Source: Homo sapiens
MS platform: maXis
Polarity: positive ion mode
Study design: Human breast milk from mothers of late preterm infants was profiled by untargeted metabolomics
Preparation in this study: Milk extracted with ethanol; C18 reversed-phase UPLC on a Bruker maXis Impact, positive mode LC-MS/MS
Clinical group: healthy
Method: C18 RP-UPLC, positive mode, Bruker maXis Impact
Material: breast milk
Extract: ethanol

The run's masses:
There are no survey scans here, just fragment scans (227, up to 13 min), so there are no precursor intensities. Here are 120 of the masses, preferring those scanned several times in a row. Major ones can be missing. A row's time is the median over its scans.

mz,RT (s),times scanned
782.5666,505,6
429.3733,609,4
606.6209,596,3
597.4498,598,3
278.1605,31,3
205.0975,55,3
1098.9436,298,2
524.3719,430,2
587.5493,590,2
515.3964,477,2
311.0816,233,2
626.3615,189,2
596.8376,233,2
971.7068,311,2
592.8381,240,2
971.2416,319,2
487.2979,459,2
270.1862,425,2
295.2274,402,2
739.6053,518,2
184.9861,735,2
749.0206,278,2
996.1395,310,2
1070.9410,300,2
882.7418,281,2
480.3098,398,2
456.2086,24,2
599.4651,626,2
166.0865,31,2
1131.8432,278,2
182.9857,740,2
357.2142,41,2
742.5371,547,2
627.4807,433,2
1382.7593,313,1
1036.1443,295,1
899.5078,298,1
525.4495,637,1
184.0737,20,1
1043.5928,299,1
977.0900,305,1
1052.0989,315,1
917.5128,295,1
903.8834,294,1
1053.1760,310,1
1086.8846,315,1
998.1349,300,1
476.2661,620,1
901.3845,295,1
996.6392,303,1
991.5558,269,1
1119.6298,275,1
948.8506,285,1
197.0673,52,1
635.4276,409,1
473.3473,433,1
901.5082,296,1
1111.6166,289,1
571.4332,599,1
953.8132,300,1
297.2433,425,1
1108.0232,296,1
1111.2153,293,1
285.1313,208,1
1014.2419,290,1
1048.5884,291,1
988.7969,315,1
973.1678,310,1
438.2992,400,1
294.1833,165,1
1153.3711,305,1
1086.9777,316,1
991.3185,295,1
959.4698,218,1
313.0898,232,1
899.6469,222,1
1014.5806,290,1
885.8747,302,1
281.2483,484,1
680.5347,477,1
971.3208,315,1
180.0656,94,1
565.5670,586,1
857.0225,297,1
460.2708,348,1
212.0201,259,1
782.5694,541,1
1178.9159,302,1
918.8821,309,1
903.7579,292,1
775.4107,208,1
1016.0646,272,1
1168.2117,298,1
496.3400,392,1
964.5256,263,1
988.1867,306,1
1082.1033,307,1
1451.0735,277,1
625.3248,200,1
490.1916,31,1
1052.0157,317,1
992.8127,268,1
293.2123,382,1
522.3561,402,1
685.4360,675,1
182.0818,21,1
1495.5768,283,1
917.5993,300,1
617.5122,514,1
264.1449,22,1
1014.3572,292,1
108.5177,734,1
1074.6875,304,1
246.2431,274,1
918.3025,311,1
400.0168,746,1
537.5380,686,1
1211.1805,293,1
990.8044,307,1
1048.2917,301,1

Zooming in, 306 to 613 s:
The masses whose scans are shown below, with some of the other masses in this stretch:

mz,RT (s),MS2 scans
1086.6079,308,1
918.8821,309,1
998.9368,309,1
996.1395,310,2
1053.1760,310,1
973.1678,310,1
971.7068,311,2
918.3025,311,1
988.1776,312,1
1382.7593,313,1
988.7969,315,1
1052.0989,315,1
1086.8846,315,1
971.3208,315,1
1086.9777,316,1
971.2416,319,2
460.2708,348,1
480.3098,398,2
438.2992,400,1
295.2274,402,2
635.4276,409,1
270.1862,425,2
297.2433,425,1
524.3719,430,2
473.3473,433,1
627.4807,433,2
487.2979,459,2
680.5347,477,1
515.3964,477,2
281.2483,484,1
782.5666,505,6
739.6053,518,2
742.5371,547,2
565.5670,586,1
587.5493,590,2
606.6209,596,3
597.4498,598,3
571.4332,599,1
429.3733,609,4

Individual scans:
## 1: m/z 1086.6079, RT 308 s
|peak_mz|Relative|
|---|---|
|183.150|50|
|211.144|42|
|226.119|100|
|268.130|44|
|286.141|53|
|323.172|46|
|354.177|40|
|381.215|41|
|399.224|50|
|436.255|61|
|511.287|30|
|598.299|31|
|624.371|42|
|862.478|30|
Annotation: Not annotated.

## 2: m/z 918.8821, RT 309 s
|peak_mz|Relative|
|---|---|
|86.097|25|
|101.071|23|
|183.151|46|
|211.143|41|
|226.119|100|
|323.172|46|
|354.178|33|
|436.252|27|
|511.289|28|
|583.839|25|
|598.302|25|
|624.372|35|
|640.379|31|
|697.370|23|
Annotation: Small ions: 101.071 C4H9N2O+, 86.097 C5H12N+. Commonly read as 86.097 (leucine or isoleucine immonium), though other structures fit.

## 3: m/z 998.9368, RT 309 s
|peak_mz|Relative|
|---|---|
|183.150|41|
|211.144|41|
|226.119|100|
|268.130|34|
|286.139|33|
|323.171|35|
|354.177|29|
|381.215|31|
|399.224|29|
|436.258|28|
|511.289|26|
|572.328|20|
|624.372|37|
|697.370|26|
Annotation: Unknown.

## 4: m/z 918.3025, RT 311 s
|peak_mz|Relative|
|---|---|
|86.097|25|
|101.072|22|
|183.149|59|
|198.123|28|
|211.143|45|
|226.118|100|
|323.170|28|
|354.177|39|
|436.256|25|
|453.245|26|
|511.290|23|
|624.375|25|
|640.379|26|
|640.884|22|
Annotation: Small ions: 86.097 C5H12N+. Commonly read as 86.097 (leucine or isoleucine immonium), though other structures fit.

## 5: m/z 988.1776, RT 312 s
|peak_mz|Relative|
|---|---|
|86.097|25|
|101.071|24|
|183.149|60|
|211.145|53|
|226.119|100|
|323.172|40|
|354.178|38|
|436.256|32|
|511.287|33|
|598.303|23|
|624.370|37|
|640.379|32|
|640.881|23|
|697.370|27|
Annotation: Small ions: 101.071 C4H9N2O+, 86.097 C5H12N+. Commonly read as 86.097 (leucine or isoleucine immonium), though other structures fit.

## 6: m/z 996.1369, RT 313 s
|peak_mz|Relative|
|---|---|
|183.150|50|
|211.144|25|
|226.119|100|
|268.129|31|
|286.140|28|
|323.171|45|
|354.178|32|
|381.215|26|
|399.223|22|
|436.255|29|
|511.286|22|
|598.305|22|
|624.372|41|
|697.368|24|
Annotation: Not annotated.

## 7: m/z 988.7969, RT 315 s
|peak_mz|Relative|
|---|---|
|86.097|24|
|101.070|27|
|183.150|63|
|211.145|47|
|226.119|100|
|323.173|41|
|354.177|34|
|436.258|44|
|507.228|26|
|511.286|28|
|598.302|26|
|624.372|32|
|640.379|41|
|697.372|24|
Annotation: Small ions: 86.097 C5H12N+. Commonly read as 86.097 (leucine or isoleucine immonium), though other structures fit.

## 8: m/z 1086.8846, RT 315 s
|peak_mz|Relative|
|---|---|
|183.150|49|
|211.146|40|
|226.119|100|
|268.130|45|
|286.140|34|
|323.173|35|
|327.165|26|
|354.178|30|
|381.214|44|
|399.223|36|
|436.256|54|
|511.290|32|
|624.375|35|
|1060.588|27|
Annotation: Not annotated.

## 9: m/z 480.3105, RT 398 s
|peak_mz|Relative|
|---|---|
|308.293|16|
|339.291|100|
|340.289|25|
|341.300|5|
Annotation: Composition C23H47NO7P+; not identified further.
Annotated peaks: 339.291 C21H39O3+

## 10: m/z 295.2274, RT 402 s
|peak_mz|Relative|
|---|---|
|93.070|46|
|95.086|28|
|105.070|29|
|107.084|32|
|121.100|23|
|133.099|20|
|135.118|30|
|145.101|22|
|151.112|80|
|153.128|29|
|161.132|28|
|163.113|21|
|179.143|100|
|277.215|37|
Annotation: Composition C18H31O3+; not identified further.
Annotated peaks: 179.143 C12H19O+; 153.128 C10H17O+; 151.112 C10H15O+; 145.101 C11H13+; 105.070 C8H9+; 95.086 C7H11+; 93.070 C7H9+

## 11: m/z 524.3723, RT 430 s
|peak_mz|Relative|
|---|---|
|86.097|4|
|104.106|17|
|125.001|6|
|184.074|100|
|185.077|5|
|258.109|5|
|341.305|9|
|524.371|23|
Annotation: [M+H]+ of LPC 18:0, C26H54NO7P (rule-based lipid annotation). The spectrum gives chain length, not branching or attachment site.
Annotated peaks: 524.371 precursor; 341.305 C21H41O3+; 184.074 C5H15NO4P+; 125.001 C2H6O4P+; 104.106 C5H14NO+; 86.097 C5H12N+

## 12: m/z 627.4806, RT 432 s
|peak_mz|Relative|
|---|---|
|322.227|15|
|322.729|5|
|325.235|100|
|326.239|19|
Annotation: Composition C34H68NaO8+; not identified further.
Annotated peaks: 325.235 C17H34NaO4+

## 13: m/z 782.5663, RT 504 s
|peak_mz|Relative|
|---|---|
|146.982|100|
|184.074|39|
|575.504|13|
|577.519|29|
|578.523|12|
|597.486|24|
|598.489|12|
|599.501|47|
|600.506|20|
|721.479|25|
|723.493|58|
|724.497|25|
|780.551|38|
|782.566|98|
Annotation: Likely the lipid PC 34:1 (C42H82NO8P, [M+Na]+).
Annotated peaks: 782.566 precursor; 723.493 C39H73NaO8P+; 599.501 C37H68NaO4+; 146.982 C2H5NaO4P+

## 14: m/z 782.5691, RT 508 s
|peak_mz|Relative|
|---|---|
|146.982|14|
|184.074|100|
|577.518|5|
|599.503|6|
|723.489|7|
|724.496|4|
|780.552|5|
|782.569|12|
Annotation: Composition C42H82NNaO8P+; not identified further.
Annotated peaks: 782.569 precursor; 146.982 C2H5NaO4P+

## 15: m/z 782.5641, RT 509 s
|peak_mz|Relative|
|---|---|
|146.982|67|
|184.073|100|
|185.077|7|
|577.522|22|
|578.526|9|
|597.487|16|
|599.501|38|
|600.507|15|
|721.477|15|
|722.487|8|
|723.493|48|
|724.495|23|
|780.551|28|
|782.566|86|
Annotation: Composition C42H82NNaO8P+; not identified further.
Annotated peaks: 782.566 precursor; 723.493 C39H73NaO8P+; 599.501 C37H68NaO4+; 146.982 C2H5NaO4P+

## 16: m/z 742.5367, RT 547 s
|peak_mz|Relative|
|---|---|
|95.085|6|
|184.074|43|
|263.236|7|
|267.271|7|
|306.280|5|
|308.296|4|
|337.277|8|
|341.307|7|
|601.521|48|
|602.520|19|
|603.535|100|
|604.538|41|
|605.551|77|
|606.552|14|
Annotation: Composition C41H77NO8P+; not identified further. Likely class: Glycerophospholipids.
Annotated peaks: 605.551 C39H73O4+; 603.535 C39H71O4+; 601.521 C39H69O4+; 308.296 C20H38NO+; 306.280 C20H36NO+; 263.236 C18H31O+; 184.074 C5H15NO4P+; 95.085 C7H11+

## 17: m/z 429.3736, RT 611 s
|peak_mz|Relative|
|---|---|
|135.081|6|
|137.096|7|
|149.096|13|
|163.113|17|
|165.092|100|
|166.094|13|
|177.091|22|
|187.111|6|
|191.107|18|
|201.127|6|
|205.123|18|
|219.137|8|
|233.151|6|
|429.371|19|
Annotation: Composition C29H49O2+; not identified further.
Annotated peaks: 429.371 precursor; 205.123 C13H17O2+; 201.127 C14H17O+; 191.107 C12H15O2+; 187.111 C13H15O+; 177.091 C11H13O2+; 165.092 C10H13O2+; 163.113 C11H15O+; 149.096 C10H13O+; 137.096 C9H13O+; 135.081 C9H11O+

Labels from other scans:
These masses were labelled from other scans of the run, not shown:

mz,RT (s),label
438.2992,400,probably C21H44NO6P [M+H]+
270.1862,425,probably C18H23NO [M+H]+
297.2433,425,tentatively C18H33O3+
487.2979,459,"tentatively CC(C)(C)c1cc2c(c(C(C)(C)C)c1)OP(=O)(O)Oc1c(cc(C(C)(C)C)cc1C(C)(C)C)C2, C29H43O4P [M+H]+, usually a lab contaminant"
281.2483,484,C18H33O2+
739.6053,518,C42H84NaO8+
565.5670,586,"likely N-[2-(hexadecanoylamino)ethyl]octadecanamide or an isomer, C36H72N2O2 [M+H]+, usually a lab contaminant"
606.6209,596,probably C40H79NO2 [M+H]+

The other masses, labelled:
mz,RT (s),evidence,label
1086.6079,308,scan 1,unassigned
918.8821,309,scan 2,unassigned
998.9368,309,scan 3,unassigned
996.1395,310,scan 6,unassigned
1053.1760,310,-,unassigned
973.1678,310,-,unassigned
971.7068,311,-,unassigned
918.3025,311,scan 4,unassigned
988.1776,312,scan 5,unassigned
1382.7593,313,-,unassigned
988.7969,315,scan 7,unassigned
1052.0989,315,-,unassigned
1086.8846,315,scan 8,unassigned
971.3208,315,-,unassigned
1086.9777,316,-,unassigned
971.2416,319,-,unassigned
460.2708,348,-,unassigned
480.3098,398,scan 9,C23H47NO7P+
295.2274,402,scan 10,C18H31O3+
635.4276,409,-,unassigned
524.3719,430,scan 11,"LPC 18:0, C26H54NO7P [M+H]+"
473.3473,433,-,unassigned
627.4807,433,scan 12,C34H68NaO8+
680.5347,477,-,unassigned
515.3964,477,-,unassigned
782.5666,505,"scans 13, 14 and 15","likely PC 34:1, C42H82NO8P [M+Na]+"
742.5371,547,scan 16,C41H77NO8P+
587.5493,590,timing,"probably [M+Na]+ of the molecule that gives 565.5670 (likely N-[2-(hexadecanoylamino)ethyl]octadecanamide or an isomer), usually a lab contaminant"
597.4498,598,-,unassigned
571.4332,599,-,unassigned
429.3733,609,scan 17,C29H49O2+

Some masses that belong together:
- At 586 s, 2 masses probably come from one molecule, likely N-[2-(hexadecanoylamino)ethyl]octadecanamide or an isomer (C36H72N2O2), usually a lab contaminant: 565.5670 [M+H]+ and 587.5493 [M+Na]+.